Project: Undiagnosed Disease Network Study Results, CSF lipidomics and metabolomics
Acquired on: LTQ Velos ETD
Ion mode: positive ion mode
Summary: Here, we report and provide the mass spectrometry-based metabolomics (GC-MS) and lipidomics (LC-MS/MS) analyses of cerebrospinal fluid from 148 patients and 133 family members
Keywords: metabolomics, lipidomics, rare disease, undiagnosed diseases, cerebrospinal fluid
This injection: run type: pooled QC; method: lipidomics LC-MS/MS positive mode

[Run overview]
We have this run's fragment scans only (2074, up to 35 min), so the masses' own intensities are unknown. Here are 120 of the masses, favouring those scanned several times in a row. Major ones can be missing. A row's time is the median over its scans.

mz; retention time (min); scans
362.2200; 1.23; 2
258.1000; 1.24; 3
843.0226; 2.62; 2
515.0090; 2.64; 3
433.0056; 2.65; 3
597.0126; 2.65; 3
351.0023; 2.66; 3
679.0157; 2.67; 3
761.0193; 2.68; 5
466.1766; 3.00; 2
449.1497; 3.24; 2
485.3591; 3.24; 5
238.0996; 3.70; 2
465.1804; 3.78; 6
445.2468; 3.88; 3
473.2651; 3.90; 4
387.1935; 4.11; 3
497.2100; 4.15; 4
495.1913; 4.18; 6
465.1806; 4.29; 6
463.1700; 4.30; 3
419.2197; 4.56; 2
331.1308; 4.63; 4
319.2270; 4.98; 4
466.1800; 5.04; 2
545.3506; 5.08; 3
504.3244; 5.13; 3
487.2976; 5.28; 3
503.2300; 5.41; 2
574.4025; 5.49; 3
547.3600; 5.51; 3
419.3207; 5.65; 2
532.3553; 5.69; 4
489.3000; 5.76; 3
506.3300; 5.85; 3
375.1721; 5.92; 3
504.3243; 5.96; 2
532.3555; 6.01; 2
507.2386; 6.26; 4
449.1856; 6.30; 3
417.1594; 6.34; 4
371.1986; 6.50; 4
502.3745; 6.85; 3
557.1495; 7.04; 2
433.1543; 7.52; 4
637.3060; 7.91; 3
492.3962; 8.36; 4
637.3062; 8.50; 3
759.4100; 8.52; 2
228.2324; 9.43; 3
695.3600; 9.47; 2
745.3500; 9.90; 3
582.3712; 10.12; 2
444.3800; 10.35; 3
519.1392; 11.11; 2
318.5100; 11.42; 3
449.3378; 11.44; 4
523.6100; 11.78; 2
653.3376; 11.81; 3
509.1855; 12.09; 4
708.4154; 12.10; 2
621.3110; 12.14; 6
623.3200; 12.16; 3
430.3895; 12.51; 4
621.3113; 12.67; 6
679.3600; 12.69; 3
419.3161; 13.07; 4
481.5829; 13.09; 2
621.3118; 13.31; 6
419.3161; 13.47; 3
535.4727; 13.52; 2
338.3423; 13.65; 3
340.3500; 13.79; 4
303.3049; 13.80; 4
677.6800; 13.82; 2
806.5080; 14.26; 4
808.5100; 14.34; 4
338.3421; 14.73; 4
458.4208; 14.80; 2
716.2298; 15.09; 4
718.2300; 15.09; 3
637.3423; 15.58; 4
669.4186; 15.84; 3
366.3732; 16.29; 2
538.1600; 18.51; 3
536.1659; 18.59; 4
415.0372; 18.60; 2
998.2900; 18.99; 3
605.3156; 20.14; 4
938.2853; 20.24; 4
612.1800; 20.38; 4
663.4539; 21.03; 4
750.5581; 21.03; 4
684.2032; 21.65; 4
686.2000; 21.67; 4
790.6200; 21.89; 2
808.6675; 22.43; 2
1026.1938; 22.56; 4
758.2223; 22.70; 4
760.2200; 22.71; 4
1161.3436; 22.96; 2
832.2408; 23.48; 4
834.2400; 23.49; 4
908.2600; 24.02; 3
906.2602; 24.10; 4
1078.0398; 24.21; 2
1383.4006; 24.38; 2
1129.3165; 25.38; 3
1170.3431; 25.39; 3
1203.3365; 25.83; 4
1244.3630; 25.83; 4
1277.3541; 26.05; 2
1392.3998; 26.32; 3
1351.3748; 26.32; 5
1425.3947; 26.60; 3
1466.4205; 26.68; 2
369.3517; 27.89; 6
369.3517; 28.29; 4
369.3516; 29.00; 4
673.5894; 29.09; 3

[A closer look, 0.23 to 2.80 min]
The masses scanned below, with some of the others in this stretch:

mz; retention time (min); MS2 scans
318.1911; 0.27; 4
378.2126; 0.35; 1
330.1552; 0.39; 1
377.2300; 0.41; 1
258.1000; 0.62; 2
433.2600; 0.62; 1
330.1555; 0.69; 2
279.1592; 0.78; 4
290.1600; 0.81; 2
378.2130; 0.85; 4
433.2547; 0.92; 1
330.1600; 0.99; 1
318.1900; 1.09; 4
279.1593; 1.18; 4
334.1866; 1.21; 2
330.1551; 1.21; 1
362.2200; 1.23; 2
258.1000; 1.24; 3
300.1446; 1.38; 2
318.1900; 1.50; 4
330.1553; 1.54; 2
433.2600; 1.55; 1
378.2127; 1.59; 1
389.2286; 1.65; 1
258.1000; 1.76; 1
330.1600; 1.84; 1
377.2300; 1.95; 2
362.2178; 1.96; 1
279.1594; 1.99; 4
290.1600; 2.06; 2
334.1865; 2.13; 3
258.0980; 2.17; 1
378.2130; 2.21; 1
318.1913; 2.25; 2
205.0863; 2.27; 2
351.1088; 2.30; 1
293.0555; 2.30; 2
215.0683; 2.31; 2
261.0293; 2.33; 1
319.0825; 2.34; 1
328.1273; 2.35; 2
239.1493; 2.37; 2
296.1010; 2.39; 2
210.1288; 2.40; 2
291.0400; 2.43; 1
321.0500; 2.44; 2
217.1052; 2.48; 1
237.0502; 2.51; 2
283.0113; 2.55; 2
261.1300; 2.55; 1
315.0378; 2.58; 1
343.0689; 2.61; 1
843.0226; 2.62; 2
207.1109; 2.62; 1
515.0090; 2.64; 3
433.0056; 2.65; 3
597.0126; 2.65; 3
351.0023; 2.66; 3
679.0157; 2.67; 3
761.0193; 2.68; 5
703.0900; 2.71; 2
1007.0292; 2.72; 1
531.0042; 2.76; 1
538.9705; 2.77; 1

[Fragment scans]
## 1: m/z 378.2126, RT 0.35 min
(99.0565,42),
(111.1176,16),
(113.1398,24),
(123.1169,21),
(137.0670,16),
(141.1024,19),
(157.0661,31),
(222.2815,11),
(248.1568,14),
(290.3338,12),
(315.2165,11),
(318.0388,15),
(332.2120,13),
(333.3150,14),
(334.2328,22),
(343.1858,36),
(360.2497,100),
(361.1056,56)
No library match. No formula scored well. Fragments with one fitting formula: 141.1024 C7H13N2O+, 123.1169 C9H15+.

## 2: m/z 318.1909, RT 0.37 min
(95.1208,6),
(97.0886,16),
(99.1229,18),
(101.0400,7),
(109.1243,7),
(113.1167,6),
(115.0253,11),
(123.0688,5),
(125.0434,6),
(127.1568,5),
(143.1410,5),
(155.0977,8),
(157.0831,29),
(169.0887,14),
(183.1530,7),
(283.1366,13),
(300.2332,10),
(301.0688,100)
The ion is C15H28NO6+. This scan alone may not settle the call. Much of the strong signal is not assigned to this ion.

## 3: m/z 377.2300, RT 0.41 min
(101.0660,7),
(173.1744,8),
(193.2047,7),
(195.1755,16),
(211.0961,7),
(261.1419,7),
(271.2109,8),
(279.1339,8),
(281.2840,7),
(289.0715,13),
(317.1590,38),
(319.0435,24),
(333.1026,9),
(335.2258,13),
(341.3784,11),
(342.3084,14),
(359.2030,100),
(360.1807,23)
Best ion formula, uncertain: C20H34NaO5+. This scan alone may not settle the call. Much of the strong signal is not assigned to this ion.

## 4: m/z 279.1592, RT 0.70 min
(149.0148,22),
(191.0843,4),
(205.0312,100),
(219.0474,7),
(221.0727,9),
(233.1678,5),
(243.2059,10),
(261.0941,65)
The ion is C16H23O4+. This scan alone may not settle the call. Much of the strong signal is not assigned to this ion.

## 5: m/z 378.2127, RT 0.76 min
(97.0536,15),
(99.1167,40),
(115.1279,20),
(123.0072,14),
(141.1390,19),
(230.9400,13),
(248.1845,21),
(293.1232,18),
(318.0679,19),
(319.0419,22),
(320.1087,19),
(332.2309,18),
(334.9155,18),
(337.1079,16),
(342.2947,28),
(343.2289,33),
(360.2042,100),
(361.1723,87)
The ion is C17H32NO8+. This scan alone may not settle the call.

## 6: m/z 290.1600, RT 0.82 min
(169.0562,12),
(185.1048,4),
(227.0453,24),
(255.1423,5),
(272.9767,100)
The ion is C13H24NO6+. This scan alone may not settle the call. Much of the strong signal is not assigned to this ion.

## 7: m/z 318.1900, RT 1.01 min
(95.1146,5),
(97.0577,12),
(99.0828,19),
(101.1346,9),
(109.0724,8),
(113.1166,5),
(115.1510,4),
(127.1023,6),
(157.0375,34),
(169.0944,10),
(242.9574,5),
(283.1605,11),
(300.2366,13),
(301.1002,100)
The ion is C15H28NO6+. This scan alone may not settle the call. Much of the strong signal is not assigned to this ion.

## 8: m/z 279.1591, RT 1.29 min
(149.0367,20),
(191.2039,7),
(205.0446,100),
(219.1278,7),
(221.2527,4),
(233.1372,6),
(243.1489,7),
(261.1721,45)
The ion is C16H23O4+. This scan alone may not settle the call. Much of the strong signal is not assigned to this ion.

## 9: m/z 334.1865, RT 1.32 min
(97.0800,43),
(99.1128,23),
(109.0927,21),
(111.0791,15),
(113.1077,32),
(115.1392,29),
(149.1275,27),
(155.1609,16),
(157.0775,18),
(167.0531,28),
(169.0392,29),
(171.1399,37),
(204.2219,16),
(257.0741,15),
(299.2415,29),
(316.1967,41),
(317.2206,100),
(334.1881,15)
Best ion formula, uncertain: C15H28NO7+. This scan alone may not settle the call. Much of the strong signal is not assigned to this ion.

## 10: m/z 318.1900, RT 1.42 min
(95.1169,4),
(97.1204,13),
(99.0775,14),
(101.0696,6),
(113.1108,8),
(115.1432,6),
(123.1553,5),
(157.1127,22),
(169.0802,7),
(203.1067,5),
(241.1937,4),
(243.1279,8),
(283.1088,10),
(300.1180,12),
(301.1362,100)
The ion is C15H28NO6+. This scan alone may not settle the call. Much of the strong signal is not assigned to this ion.

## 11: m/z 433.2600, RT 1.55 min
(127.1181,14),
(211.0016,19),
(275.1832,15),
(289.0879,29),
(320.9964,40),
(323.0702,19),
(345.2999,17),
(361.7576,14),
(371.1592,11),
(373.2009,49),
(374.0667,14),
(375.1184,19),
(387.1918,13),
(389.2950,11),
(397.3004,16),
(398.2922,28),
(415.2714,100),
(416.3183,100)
Best ion formula, uncertain: C25H37O6+. This scan alone may not settle the call. Much of the strong signal is not assigned to this ion.

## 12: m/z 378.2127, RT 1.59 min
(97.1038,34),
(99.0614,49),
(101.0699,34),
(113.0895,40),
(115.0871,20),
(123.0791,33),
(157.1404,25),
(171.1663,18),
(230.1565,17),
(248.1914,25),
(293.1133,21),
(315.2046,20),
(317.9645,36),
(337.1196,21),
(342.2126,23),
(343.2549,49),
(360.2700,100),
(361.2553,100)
Best ion formula, uncertain: C17H32NO8+. This scan alone may not settle the call. Much of the strong signal is not assigned to this ion.

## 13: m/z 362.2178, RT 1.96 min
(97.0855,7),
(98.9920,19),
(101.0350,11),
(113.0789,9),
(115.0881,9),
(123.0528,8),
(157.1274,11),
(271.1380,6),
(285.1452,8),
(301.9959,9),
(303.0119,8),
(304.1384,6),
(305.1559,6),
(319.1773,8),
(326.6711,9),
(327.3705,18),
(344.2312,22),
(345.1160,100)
The ion is C17H32NO7+. This scan alone may not settle the call. Much of the strong signal is not assigned to this ion.

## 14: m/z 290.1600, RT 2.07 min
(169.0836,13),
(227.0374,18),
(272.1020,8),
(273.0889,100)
The ion is C13H24NO6+. This scan alone may not settle the call. Much of the strong signal is not assigned to this ion.

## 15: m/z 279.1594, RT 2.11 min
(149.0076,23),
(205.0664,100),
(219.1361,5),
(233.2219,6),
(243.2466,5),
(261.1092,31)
The ion is C16H23O4+. This scan alone may not settle the call. Much of the strong signal is not assigned to this ion.

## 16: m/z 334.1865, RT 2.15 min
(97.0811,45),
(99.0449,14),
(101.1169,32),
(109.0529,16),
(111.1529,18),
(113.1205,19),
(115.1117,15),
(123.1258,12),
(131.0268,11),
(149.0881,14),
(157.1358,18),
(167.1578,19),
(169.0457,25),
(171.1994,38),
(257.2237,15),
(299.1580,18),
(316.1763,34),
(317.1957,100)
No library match. No formula scored well. Losses from the precursor: H2O to 316.1763. Fragments with one fitting formula: 115.1117 C7H15O+.

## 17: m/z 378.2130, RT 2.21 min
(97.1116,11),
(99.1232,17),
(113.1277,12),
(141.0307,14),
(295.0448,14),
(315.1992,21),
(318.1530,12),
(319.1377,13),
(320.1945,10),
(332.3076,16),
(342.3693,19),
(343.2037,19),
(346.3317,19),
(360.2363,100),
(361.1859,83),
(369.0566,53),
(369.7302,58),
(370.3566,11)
Best ion formula, uncertain: C17H32NO8+. This scan alone may not settle the call. Much of the strong signal is not assigned to this ion.

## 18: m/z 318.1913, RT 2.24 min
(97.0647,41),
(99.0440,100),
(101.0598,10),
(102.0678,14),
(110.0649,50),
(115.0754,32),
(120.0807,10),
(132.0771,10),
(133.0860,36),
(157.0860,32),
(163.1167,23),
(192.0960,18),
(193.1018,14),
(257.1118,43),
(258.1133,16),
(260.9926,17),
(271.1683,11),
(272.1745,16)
C15H28NO6+; most likely C15H24O6 as [M+NH4]+. No structure assigned. This scan alone may not settle the call.
Fragment ions:
- 97.0647 C6H9O+
- 99.0440 C5H7O2+
- 101.0598 C5H9O2+
- 115.0754 C6H11O2+
- 133.0860 C6H13O3+ (loss of C9H15NO3)
- 157.0860 C8H13O3+ (loss of C7H15NO3)

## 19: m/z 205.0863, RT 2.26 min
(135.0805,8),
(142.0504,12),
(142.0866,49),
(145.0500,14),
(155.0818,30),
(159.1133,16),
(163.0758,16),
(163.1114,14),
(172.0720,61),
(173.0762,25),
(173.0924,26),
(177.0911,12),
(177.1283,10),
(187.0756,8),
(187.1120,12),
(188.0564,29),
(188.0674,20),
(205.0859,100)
Best ion formula, uncertain: C12H13O3+. This scan alone may not settle the call.

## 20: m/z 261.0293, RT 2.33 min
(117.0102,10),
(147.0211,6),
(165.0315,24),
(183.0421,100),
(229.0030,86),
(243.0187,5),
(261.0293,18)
Likely metal adduct ion.

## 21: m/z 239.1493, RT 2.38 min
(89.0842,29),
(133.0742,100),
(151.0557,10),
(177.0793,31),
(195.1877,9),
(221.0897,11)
The ion is C10H23O6+. This scan alone may not settle the call. Much of the strong signal is not assigned to this ion.

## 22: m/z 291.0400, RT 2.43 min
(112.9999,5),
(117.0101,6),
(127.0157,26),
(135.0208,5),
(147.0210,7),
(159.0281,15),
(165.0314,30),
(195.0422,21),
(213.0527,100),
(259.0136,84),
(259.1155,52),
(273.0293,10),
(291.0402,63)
Likely metal adduct ion.

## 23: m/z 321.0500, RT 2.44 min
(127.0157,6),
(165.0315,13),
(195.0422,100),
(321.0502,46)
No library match. Formula candidates: C8H19O9P2+ 0.83. Top candidate: [M+H]+ of C8H18O9P2. Assuming C8H19O9P2+: peaks explained: 195.0422 C6H12O5P+, 165.0315 C5H10O4P+, 127.0157 C2H8O4P+.

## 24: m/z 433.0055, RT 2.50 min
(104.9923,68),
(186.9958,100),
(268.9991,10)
Probably not a sample metabolite as such: salt cluster ion, C10H15O10Na6+.

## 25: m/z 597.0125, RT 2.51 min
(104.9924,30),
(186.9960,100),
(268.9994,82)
Probably not a sample metabolite as such: salt cluster ion, C14H21O14Na8+.

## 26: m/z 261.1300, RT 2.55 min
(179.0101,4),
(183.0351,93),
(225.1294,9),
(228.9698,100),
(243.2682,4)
Best ion formula, uncertain: C10H22NaO6+. This ion alone may not settle the call. Much of the strong signal is not assigned to this ion.

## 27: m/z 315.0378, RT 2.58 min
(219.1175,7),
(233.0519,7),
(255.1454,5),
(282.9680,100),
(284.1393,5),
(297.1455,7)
Best ion formula, uncertain: C7H18NaO8P2+. This scan alone may not settle the call.

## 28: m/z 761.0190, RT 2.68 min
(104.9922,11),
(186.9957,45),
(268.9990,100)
Probably not a sample metabolite as such: salt cluster ion, C18H27O18Na10+.

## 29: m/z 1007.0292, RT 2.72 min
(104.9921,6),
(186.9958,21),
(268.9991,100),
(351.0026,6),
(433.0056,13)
Probably not a sample metabolite as such: salt cluster ion, C24H36O24Na13+.

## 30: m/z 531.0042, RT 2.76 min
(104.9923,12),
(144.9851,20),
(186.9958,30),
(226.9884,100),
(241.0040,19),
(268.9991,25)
Likely inorganic or metal-containing ion. This scan alone may not settle the call.

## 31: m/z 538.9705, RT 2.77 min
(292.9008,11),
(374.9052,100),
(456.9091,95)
Likely inorganic or metal-containing ion. This scan alone may not settle the call.

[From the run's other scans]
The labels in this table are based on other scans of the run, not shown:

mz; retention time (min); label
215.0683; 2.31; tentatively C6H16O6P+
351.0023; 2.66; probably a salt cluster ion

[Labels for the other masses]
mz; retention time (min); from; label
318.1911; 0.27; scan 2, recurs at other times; probably C15H28NO6+ (the spectrum may be mixed) (perhaps background, or a peak's tail)
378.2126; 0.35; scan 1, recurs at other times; unknown (perhaps background, or a peak's tail)
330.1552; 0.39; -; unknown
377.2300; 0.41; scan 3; tentatively C20H34NaO5+ (the spectrum may be mixed)
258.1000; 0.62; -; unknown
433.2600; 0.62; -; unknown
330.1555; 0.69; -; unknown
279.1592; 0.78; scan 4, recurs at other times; probably C16H23O4+ (the spectrum may be mixed) (perhaps background, or a peak's tail)
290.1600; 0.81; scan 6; probably C13H24NO6+ (the spectrum may be mixed)
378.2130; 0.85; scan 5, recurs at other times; probably C17H32NO8+ (perhaps background, or a peak's tail)
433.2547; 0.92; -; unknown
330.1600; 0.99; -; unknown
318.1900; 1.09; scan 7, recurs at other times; probably C15H28NO6+ (the spectrum may be mixed) (perhaps background, or a peak's tail)
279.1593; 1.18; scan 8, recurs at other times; probably C16H23O4+ (the spectrum may be mixed) (perhaps background, or a peak's tail)
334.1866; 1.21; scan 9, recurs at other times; tentatively C15H28NO7+ (the spectrum may be mixed) (perhaps background, or a peak's tail)
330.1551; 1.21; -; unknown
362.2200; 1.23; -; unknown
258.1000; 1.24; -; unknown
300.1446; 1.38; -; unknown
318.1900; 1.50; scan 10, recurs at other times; probably C15H28NO6+ (the spectrum may be mixed) (perhaps background, or a peak's tail)
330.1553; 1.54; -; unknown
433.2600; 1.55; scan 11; tentatively C25H37O6+ (the spectrum may be mixed)
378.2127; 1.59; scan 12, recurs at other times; tentatively C17H32NO8+ (the spectrum may be mixed) (perhaps background, or a peak's tail)
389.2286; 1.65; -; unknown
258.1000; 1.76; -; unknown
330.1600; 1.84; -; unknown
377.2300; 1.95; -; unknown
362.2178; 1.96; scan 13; probably C17H32NO7+ (the spectrum may be mixed)
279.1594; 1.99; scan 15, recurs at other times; probably C16H23O4+ (the spectrum may be mixed) (perhaps background, or a peak's tail)
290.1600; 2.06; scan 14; probably C13H24NO6+ (the spectrum may be mixed)
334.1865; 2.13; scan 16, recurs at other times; unknown (perhaps background, or a peak's tail)
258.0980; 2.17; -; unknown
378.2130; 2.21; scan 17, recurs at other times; tentatively C17H32NO8+ (the spectrum may be mixed) (perhaps background, or a peak's tail)
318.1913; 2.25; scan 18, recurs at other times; probably C15H24O6 [M+NH4]+ (perhaps background, or a peak's tail)
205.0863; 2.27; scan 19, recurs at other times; tentatively C12H13O3+ (perhaps background, or a peak's tail)
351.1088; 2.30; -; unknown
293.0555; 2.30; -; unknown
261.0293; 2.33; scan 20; probably a metal adduct ion
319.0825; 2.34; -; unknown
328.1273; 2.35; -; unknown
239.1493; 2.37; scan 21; probably C10H23O6+ (the spectrum may be mixed)
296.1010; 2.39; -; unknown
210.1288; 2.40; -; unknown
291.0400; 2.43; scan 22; probably a metal adduct ion
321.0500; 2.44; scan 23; unknown
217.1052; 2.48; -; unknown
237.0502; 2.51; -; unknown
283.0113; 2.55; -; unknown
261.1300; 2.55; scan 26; tentatively C10H22NaO6+ (the spectrum may be mixed)
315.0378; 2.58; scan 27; tentatively C7H18NaO8P2+
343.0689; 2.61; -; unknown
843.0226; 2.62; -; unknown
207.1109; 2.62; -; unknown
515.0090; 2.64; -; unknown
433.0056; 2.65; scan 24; probably a salt cluster ion
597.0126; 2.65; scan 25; probably a salt cluster ion
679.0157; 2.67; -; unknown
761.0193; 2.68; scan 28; probably a salt cluster ion
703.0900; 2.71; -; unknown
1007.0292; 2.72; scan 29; probably a salt cluster ion
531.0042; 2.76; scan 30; probably an inorganic or metal-containing ion
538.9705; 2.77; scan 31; probably an inorganic or metal-containing ion